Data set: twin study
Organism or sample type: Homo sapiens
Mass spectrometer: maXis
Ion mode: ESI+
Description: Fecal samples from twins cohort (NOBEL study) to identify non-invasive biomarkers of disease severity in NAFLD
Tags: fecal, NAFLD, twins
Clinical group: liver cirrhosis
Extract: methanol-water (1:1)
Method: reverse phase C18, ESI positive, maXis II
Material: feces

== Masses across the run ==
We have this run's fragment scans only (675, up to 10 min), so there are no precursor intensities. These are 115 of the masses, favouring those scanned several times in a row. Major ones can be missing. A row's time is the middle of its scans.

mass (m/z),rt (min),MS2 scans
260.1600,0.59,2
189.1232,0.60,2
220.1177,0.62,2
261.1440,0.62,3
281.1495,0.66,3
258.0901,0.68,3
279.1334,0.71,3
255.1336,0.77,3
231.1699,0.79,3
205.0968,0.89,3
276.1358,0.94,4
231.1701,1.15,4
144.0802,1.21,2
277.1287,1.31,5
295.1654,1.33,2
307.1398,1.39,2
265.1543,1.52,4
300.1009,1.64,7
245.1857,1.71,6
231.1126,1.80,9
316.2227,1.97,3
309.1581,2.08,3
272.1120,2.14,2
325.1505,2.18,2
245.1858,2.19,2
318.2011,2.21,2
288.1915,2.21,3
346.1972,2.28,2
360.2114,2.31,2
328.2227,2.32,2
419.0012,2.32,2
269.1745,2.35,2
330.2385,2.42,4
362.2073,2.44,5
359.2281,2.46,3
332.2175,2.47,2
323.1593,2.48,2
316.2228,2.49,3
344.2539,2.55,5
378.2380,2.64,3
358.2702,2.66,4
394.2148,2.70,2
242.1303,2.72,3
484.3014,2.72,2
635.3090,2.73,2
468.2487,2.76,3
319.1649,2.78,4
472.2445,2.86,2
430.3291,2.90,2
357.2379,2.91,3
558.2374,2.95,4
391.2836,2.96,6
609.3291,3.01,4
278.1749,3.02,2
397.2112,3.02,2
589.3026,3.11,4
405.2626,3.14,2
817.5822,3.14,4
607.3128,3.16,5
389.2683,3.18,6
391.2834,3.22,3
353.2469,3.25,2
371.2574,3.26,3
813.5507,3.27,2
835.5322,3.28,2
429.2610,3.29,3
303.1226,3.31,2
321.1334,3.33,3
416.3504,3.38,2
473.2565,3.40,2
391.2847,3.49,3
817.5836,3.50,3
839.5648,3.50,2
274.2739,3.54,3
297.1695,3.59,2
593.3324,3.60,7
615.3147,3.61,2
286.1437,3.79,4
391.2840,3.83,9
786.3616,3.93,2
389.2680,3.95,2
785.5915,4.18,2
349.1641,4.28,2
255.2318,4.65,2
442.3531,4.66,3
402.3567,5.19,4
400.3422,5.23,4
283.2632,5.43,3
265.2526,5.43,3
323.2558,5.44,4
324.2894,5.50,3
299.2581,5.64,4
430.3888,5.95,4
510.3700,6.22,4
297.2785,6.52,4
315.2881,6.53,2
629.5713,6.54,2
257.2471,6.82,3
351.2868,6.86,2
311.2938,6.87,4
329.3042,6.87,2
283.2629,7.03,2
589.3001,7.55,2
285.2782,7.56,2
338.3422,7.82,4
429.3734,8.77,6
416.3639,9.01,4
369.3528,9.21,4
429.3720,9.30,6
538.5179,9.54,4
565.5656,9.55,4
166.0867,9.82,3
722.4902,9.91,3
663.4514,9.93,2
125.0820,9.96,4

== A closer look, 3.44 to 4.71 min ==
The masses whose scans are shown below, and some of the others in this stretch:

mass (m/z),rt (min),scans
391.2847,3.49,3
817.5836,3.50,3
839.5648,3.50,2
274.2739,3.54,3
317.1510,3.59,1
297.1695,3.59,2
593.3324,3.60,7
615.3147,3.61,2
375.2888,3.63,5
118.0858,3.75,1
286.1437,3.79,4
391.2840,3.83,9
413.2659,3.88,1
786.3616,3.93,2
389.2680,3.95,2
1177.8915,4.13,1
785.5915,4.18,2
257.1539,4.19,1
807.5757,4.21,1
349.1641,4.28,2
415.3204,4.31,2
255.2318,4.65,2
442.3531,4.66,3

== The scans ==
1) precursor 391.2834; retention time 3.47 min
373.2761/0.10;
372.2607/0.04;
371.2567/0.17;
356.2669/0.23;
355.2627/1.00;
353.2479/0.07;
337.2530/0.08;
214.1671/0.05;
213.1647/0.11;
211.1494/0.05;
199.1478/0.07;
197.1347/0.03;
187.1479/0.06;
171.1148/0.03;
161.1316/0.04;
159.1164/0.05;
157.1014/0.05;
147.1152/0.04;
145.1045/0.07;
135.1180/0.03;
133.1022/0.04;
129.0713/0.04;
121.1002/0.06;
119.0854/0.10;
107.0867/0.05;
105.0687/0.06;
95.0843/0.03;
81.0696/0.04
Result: Ion formula C24H39O4+; adduct and structure open.
Assigned peaks: 355.2627 = C24H35O2+; 337.2530 = C24H33O+; 199.1478 = C15H19+; 187.1479 = C14H19+; 159.1164 = C12H15+; 157.1014 = C12H13+; 121.1002 = C9H13+; 119.0854 = C9H11+; 105.0687 = C8H9+

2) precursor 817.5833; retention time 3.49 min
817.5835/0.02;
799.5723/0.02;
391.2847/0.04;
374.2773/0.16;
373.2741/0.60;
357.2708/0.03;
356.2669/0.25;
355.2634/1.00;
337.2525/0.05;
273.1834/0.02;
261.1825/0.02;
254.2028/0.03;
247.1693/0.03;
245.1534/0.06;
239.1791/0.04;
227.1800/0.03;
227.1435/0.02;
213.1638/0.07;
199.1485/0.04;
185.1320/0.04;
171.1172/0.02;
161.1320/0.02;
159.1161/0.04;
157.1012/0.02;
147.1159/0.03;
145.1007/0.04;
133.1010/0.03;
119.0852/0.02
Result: Ion formula C48H81O10+; adduct and structure open. Likely class: Steroids and steroid derivatives.
Assigned peaks: 817.5835 = C48H81O10+ precursor; 373.2741 = C24H37O3+; 355.2634 = C24H35O2+; 337.2525 = C24H33O+; 245.1534 = C16H21O2+; 239.1791 = C18H23+; 213.1638 = C16H21+; 159.1161 = C12H15+

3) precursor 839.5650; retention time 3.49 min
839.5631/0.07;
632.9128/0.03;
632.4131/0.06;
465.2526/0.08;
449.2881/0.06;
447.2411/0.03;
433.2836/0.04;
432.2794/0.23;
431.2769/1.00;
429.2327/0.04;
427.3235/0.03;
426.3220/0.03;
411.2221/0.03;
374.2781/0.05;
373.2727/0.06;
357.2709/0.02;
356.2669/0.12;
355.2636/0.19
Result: Ion formula C48H80NaO10+; adduct and structure open. Likely class: Steroids and steroid derivatives.
Assigned peaks: 839.5631 = C48H80NaO10+ precursor; 373.2727 = C24H37O3+; 356.2669 = C22H37NaO2+•; 355.2636 = C24H35O2+

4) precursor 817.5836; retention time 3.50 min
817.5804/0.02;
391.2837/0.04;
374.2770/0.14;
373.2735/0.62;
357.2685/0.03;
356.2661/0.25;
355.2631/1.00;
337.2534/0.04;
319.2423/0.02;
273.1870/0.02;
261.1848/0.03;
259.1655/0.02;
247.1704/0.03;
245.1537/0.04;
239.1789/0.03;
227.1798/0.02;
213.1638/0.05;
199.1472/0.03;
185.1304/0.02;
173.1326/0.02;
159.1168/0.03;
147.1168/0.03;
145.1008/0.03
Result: Ion formula C48H81O10+; adduct and structure open.
Assigned peaks: 817.5804 = C48H81O10+ precursor; 373.2735 = C24H37O3+; 355.2631 = C24H35O2+; 337.2534 = C24H33O+; 245.1537 = C16H21O2+; 213.1638 = C16H21+

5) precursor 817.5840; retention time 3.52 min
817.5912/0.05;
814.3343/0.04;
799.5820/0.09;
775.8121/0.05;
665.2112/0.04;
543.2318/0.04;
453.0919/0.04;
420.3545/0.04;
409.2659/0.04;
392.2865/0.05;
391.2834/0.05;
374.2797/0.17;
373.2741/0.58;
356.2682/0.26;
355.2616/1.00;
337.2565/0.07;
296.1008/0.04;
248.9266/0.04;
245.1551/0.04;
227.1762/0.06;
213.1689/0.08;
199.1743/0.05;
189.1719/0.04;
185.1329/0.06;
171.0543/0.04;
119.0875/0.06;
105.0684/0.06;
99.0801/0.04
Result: Ion formula C48H81O10+; adduct and structure open.
Assigned peaks: 391.2834 = C24H39O4+; 373.2741 = C24H37O3+; 356.2682 = C24H36O2+•; 355.2616 = C24H35O2+; 337.2565 = C17H37O6+; 185.1329 = C14H17+

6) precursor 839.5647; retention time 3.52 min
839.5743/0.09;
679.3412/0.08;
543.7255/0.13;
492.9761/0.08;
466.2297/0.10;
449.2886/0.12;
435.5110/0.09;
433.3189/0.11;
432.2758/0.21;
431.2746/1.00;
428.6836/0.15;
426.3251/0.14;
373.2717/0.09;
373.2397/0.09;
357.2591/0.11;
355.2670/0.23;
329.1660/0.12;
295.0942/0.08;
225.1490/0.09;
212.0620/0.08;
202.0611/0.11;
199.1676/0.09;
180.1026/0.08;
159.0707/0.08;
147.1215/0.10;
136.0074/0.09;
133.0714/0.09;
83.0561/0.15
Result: Tentative composition C48H80NaO10+.
Assigned peaks: 357.2591 = C18H38NaO5+; 225.1490 = C13H21O3+; 202.0611 = C12H10O3+•; 199.1676 = C12H23O2+

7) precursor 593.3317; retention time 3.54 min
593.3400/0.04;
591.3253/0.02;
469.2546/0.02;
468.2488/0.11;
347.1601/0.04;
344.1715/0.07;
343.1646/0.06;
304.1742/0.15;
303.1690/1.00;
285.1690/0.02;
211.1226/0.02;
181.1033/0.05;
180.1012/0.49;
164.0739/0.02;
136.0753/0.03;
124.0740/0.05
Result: C33H45N4O6+; most likely C33H44N4O6 as [M+H]+. No structure assigned.
Assigned peaks: 468.2488 = C26H34N3O5+; 343.1646 = C19H23N2O4+; 303.1690 = C17H23N2O3+; 180.1012 = C10H14NO2+
Possible structures for C33H44N4O6 [M+H]+ (probability): Urobilinogen, CCC1=C(C)C(Cc2[nH]c(Cc3[nH]c(CC4NC(=O)C(C)=C4CC)c(C)c3CCC(=O)O)c(CCC(=O)O)c2C)NC1=O 0.47; CCC1=C(C)C(Cc2[nH]c(Cc3[nH]c(CC4NC(=O)C(CC)=C4C)c(C)c3CCC(=O)O)c(CCC(=O)O)c2C)NC1=O 0.14; something else 0.39

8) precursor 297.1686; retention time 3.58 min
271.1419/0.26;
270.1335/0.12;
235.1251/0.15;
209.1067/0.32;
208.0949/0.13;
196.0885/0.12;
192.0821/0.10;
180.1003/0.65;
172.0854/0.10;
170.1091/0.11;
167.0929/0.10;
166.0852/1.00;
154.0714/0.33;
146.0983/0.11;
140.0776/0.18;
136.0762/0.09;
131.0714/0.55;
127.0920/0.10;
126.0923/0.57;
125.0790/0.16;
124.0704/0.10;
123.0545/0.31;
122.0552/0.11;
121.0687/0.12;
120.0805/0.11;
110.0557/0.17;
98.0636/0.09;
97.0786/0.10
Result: Fragments with one fitting formula: 136.0762 C8H10NO+, 120.0805 C8H10N+.

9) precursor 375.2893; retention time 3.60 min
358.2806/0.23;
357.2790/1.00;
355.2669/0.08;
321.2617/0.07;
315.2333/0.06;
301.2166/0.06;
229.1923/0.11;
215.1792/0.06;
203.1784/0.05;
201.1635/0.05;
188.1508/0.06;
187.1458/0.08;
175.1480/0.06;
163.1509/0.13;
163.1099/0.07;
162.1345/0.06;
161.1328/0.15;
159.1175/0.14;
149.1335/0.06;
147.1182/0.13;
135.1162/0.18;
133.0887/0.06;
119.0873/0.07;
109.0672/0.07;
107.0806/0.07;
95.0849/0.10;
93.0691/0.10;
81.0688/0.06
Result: Ion formula C24H39O3+; adduct and structure open. Likely class: Steroids and steroid derivatives.
Assigned peaks: 357.2790 = C24H37O2+; 301.2166 = C20H29O2+; 215.1792 = C16H23+; 203.1784 = C15H23+; 201.1635 = C15H21+; 175.1480 = C13H19+; 161.1328 = C12H17+; 135.1162 = C10H15+; 95.0849 = C7H11+; 93.0691 = C7H9+; 81.0688 = C6H9+

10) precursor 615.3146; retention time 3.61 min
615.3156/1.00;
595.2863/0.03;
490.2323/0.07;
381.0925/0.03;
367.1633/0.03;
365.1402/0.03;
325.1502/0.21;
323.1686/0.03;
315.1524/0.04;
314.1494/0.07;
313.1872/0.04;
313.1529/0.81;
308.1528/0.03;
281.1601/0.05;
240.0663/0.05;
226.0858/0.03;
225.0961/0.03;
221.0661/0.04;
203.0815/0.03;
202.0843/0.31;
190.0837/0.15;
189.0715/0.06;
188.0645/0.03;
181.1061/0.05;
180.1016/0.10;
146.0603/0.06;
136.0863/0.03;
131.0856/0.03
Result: Appears at about the same time as scan 7, and together they fit one molecule, C33H44N4O6, as [M+H]+ there and [M+Na]+ here. Tentatively Urobilinogen, CCC1=C(C)C(Cc2[nH]c(Cc3[nH]c(CC4NC(=O)C(C)=C4CC)c(C)c3CCC(=O)O)c(CCC(=O)O)c2C)NC1=O (C33H44N4O6, [M+Na]+).
Assigned peaks: 615.3156 = C33H44N4NaO6+ precursor; 240.0663 = C14H10NO3+; 221.0661 = C9H9N4O3+; 190.0837 = C9H13NNaO2+; 188.0645 = C4H11N3NaO4+; 180.1016 = C10H14NO2+; 146.0603 = C9H8NO+; 136.0863 = C7H10N3+
Possible structures for C33H44N4O6 [M+Na]+ (probability): Urobilinogen, CCC1=C(C)C(Cc2[nH]c(Cc3[nH]c(CC4NC(=O)C(C)=C4CC)c(C)c3CCC(=O)O)c(CCC(=O)O)c2C)NC1=O 0.63; CCC1=C(C)C(Cc2[nH]c(Cc3[nH]c(CC4NC(=O)C(CC)=C4C)c(C)c3CCC(=O)O)c(CCC(=O)O)c2C)NC1=O 0.09; something else 0.28

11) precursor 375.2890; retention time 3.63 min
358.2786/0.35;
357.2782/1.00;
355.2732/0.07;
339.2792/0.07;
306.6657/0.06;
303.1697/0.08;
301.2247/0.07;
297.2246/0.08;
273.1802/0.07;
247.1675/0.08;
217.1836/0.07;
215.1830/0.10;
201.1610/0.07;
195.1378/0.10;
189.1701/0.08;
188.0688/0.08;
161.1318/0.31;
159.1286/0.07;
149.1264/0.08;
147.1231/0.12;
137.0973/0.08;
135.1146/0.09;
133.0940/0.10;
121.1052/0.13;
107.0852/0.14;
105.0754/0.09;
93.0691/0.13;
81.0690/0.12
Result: Ion formula C24H39O3+; adduct and structure open.
Assigned peaks: 357.2782 = C24H37O2+; 247.1675 = C16H23O2+; 195.1378 = C12H19O2+; 161.1318 = C12H17+; 107.0852 = C8H11+; 93.0691 = C7H9+; 81.0690 = C6H9+

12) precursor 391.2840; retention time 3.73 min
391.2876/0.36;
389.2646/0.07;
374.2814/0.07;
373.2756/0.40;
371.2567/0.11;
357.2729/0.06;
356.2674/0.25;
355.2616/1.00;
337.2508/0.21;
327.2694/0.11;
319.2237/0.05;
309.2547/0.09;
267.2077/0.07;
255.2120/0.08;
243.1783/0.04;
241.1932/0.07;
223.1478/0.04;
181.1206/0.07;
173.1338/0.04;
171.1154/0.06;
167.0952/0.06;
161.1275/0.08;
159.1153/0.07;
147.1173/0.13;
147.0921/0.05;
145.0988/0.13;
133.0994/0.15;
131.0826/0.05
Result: Ion formula C24H39O4+; adduct and structure open.
Assigned peaks: 391.2876 = C24H39O4+ precursor; 355.2616 = C24H35O2+; 337.2508 = C24H33O+; 309.2547 = C23H33+; 241.1932 = C18H25+; 181.1206 = C11H17O2+; 171.1154 = C13H15+; 147.1173 = C11H15+

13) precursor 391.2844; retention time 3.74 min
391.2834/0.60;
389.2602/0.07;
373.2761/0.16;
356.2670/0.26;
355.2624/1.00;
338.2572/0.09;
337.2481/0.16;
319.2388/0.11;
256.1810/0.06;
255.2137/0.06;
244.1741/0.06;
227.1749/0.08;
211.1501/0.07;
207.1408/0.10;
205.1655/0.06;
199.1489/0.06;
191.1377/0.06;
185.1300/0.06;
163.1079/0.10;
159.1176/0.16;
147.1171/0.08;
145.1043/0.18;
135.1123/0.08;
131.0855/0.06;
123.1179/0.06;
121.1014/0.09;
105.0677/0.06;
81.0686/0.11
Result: Ion formula C24H39O4+; adduct and structure open. Likely class: Steroids and steroid derivatives.
Assigned peaks: 391.2834 = C24H39O4+ precursor; 355.2624 = C24H35O2+; 147.1171 = C11H15+; 131.0855 = C10H11+; 121.1014 = C9H13+; 81.0686 = C6H9+
Possible structures (probability): 7alpha-hydroxy-3-oxo-5beta-cholan-24-oate, CC(CCC(=O)O)C1CCC2C3C(O)CC4CC(=O)CCC4(C)C3CCC12C as [M+H]+ 0.07; 3beta-Hydroxy-11-oxo-5beta-cholan-24-oic Acid, CC(CCC(=O)O)C1CCC2C3CCC4CC(O)CCC4(C)C3C(=O)CC12C as [M+H]+ 0.05; CC(CCC(=O)O)C1CCC2C3C(=O)CC4C(O)CCCC4(C)C3CCC12C as [M+H]+ 0.04; Muricholic acid, CC(CCC(=O)O)C1CCC2C3C(O)C(O)C4CC(O)CCC4(C)C3CCC12C as [M+H-H2O]+ 0.03; something else 0.81

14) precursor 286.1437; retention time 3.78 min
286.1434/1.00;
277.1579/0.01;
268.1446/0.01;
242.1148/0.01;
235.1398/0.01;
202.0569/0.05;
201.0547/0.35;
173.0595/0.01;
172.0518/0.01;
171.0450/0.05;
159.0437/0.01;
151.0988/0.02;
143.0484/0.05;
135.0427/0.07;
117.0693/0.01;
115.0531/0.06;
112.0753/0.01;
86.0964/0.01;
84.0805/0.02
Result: Tentative: Piperine (C17H19NO3, [M+H]+), O=C(C=CC=Cc1ccc2c(c1)OCO2)N1CCCCC1, or a close isomer.
Assigned peaks: 286.1434 = C17H20NO3+ precursor; 201.0547 = C12H9O3+; 173.0595 = C11H9O2+; 159.0437 = C10H7O2+; 143.0484 = C10H7O+; 135.0427 = C8H7O2+; 115.0531 = C9H7+; 112.0753 = C6H10NO+; 86.0964 = C5H12N+; 84.0805 = C5H10N+

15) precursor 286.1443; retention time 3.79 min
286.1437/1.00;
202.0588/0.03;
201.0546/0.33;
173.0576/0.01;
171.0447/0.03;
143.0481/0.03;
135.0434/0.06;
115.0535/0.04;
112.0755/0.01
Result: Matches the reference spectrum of Piperine. Formula C17H19NO3, ion [M+H]+, structure O=C(C=CC=Cc1ccc2c(c1)OCO2)N1CCCCC1.
Assigned peaks: 286.1437 = C17H20NO3+ precursor; 201.0546 = C12H9O3+ (piece *C(=O)C=CC=Cc1ccc2c(c1)OCO2); 143.0481 = C10H7O+; 135.0434 = C8H7O2+; 115.0535 = C9H7+

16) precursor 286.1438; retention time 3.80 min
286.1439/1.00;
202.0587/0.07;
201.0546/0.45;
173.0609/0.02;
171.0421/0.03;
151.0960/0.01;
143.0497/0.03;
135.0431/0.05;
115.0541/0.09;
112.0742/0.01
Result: C17H19NO3, seen as [M+H]+. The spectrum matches Piperine, O=C(C=CC=Cc1ccc2c(c1)OCO2)N1CCCCC1 (MSI level 2).
Assigned peaks: 286.1439 = C17H20NO3+ precursor; 201.0546 = C12H9O3+ (piece *C(=O)C=CC=Cc1ccc2c(c1)OCO2); 143.0497 = C10H7O+; 135.0431 = C8H7O2+; 115.0541 = C9H7+

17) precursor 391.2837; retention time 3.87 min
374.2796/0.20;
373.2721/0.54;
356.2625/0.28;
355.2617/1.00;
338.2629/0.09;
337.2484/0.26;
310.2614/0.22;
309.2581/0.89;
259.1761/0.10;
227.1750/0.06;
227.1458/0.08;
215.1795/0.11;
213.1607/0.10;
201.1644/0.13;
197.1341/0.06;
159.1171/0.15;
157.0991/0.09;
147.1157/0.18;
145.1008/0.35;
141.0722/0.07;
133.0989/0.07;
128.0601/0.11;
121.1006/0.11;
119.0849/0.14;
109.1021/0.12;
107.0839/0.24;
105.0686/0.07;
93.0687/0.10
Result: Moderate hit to 12-Ketolithocholic acid, CC(CCC(=O)O)C1CCC2C3CCC4CC(O)CCC4(C)C3CC(=O)C12C; C24H38O4 as [M+H]+. The formula is firmer than the structure.
Assigned peaks: 373.2721 = C24H37O3+; 355.2617 = C24H35O2+; 309.2581 = C23H33+; 215.1795 = C16H23+; 201.1644 = C15H21+; 159.1171 = C12H15+; 147.1157 = C11H15+; 145.1008 = C11H13+; 121.1006 = C9H13+; 119.0849 = C9H11+; 105.0686 = C8H9+; 93.0687 = C7H9+

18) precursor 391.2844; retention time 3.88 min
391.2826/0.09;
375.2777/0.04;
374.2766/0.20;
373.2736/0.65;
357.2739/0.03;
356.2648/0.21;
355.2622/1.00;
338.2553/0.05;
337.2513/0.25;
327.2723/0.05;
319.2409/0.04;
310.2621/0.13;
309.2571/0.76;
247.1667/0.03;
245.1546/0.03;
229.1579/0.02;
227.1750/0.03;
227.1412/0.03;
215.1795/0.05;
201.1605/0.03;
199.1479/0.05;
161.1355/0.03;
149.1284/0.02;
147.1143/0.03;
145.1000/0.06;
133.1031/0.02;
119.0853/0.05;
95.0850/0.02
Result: Level 2: 12-Ketolithocholic acid | C24H38O4 | [M+H]+ | CC(CCC(=O)O)C1CCC2C3CCC4CC(O)CCC4(C)C3CC(=O)C12C Regioisomers cannot be ruled out by MS2.
Assigned peaks: 391.2826 = C24H39O4+ precursor; 373.2736 = C24H37O3+; 355.2622 = C24H35O2+; 337.2513 = C24H33O+; 319.2409 = C24H31+; 309.2571 = C23H33+; 229.1579 = C16H21O+; 215.1795 = C16H23+; 199.1479 = C15H19+; 145.1000 = C11H13+

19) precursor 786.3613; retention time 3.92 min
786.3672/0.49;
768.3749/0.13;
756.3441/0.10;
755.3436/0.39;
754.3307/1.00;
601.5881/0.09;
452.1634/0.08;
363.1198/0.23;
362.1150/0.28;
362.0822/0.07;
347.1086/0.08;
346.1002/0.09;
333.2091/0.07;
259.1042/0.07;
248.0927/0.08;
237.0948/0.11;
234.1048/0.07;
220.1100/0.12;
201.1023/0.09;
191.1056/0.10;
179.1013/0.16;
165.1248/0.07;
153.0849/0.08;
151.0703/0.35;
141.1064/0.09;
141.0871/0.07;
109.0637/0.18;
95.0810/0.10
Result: Tentatively Rifaximin, COC1C=COC2(C)Oc3c(C)c(O)c4c(O)c(c5c(nc6cc(C)ccn65)c4c3C2=O)NC(=O)C(C)=CC=CC(C)C(O)C(C)C(O)C(C)C(OC(C)=O)C1C (C43H51N3O11, [M+H]+). Likely class: Macrolactams.
Assigned peaks: 755.3436 = C42H49N3O10+•; 754.3307 = C42H48N3O10+; 452.1634 = C20H26N3O9+; 362.1150 = C25H16NO2+; 347.1086 = C13H19N2O9+; 220.1100 = C16H14N+; 201.1023 = C12H13N2O+; 191.1056 = C12H15O2+; 179.1013 = C6H15N2O4+; 151.0703 = C4H11N2O4+; 109.0637 = C7H9O+
Possible structures for C43H51N3O11 [M+H]+ (probability): Rifaximin, COC1C=COC2(C)Oc3c(C)c(O)c4c(O)c(c5c(nc6cc(C)ccn65)c4c3C2=O)NC(=O)C(C)=CC=CC(C)C(O)C(C)C(O)C(C)C(OC(C)=O)C1C 0.58; COC1C=COC2(C)Oc3c(C)c(O)c4c(c3C2=O)C(N)=C(Nc2ccccc2)C(=NC(=O)C(C)=CC=CC(C)C(O)C(C)C(O)C(C)C(OC(C)=O)C1C)C4=O 0.08; COC1C=COC2(C)Oc3c(C)c(O)c4c(O)c(c5c(nc6ccc(C)cn65)c4c3C2=O)NC(=O)C(C)=CC=CC(C)C(O)C(C)C(O)C(C)C(OC(C)=O)C1C 0.03; something else 0.31

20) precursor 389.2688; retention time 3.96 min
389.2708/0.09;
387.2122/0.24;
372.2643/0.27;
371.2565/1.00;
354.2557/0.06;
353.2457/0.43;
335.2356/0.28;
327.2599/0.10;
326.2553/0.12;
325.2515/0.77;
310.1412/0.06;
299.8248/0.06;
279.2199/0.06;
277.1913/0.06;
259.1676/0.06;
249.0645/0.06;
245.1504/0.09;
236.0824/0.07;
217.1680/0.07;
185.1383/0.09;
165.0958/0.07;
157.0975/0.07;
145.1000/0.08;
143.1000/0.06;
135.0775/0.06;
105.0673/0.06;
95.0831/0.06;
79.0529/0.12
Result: Ion formula C24H37O4+; adduct and structure open.
Assigned peaks: 389.2708 = C24H37O4+ precursor; 372.2643 = C24H36O3+•; 371.2565 = C24H35O3+; 353.2457 = C24H33O2+; 335.2356 = C24H31O+; 325.2515 = C23H33O+; 259.1676 = C17H23O2+; 145.1000 = C11H13+
Possible structures for C24H36O4 [M+H]+ (probability): 3,12-Diketocholanic acid, CC(CCC(=O)O)C1CCC2C3CCC4CC(=O)CCC4(C)C3CC(=O)C12C 0.27; 3alpha-Hydroxy-12-oxo-5beta-chol-8(14)-en-24-oic Acid, CC(CCC(=O)O)C1CCC2=C3CCC4CC(O)CCC4(C)C3CC(=O)C21C 0.08; 3alpha-Hydroxy-12-oxo-5beta-chol-8-en-24-oic Acid, CC(CCC(=O)O)C1CCC2C3=C(CC(=O)C21C)C1(C)CCC(O)CC1CC3 0.06; something else 0.59

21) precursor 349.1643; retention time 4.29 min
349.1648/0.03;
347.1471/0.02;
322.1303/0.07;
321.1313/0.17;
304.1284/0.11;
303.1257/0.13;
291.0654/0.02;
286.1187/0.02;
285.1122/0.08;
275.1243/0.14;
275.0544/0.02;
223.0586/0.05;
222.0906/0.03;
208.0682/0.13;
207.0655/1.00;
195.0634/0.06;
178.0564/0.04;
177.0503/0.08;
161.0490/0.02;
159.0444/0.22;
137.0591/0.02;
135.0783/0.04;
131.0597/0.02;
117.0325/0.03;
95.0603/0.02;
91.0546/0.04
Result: [M+H]+ of C19H24O6; a weak lead is Mycophenolic acid ethyl ester, CCOC(=O)CCC(C)=CCc1c(O)c2c(c(C)c1OC)COC2=O or something close to it.
Assigned peaks: 349.1648 = C19H25O6+ precursor; 321.1313 = C17H21O6+; 304.1284 = C17H20O5+•; 285.1122 = C17H17O4+; 223.0586 = C11H11O5+; 207.0655 = C11H11O4+; 195.0634 = C10H11O4+; 159.0444 = C10H7O2+; 91.0546 = C7H7+
Possible structures for C19H24O6 [M+H]+ (probability): Mycophenolic acid ethyl ester, CCOC(=O)CCC(C)=CCc1c(O)c2c(c(C)c1OC)COC2=O 0.40; COC(=O)CC(C)C(C)=CCc1c(O)c2c(c(C)c1OC)COC2=O 0.07; CCC(CC(C)=CCc1c(O)c2c(c(C)c1OC)COC2=O)C(=O)O 0.05; COc1c(C)c2c(c(O)c1CC=C(C)C(C)C(C)C(=O)O)C(=O)OC2 0.03; COC(=O)C(C)CC(C)=CCc1c(O)c2c(c(C)c1OC)COC2=O 0.03; something else 0.42

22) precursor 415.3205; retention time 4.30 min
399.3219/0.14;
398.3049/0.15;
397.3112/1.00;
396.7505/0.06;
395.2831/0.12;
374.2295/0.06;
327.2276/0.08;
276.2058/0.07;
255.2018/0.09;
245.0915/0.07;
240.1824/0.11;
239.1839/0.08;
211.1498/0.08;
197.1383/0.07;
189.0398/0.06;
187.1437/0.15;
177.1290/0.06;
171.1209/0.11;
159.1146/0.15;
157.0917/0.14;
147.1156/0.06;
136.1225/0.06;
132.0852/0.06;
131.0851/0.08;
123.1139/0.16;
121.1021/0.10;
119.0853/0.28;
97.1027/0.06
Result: Ion formula C27H43O3+; adduct and structure open.
Assigned peaks: 397.3112 = C27H41O2+; 147.1156 = C11H15+; 131.0851 = C10H11+; 119.0853 = C9H11+

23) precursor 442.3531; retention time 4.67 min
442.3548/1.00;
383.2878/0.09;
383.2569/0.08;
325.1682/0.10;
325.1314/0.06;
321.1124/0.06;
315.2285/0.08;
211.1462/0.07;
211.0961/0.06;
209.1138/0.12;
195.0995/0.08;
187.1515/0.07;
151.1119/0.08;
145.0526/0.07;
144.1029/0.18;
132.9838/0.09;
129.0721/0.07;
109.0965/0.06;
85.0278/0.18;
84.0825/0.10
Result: CAR 18:1;O, C25H47NO5, [M+H]+; acylcarnitine by its class-specific fragments.
Assigned peaks: 442.3548 = C25H48NO5+ precursor; 211.1462 = C16H19+; 211.0961 = C11H15O4+; 151.1119 = C10H15O+; 145.0526 = C9H7NO+•; 85.0278 = C4H5O2+

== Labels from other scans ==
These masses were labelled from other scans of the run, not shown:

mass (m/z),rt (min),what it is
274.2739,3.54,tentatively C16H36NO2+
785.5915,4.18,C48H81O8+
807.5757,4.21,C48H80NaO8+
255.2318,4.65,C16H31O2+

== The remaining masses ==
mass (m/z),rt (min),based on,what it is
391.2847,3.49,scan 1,C24H39O4+
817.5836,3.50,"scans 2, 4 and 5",C48H81O10+
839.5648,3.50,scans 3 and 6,C48H80NaO10+
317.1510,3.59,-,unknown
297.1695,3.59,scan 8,unknown
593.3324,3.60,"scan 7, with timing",probably [M+H]+ of the molecule that gives 615.3147 (tentatively Urobilinogen)
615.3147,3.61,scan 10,"tentatively Urobilinogen, C33H44N4O6 [M+Na]+"
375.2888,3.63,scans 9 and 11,C24H39O3+
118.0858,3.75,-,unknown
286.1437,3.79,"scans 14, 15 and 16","putatively Piperine, C17H19NO3 [M+H]+"
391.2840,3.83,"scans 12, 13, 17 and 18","putatively 12-Ketolithocholic acid, C24H38O4 [M+H]+"
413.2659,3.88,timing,probably [M+Na]+ of the molecule that gives 391.2840 (putatively 12-Ketolithocholic acid)
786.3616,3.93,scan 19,"tentatively Rifaximin, C43H51N3O11 [M+H]+"
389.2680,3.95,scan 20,C24H37O4+
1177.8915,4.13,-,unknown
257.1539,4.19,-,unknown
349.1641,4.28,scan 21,"tentatively Mycophenolic acid ethyl ester or an isomer, C19H24O6 [M+H]+"
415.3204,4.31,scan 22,C27H43O3+
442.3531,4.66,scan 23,"CAR 18:1;O, C25H47NO5 [M+H]+"

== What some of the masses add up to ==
- At 3.61 min, 2 masses probably come from one molecule, tentatively Urobilinogen (C33H44N4O6): 615.3147 [M+Na]+ and 593.3324 [M+H]+.
- At 3.83 min, 2 masses probably come from one molecule, putatively 12-Ketolithocholic acid (C24H38O4): 391.2840 [M+H]+ and 413.2659 [M+Na]+.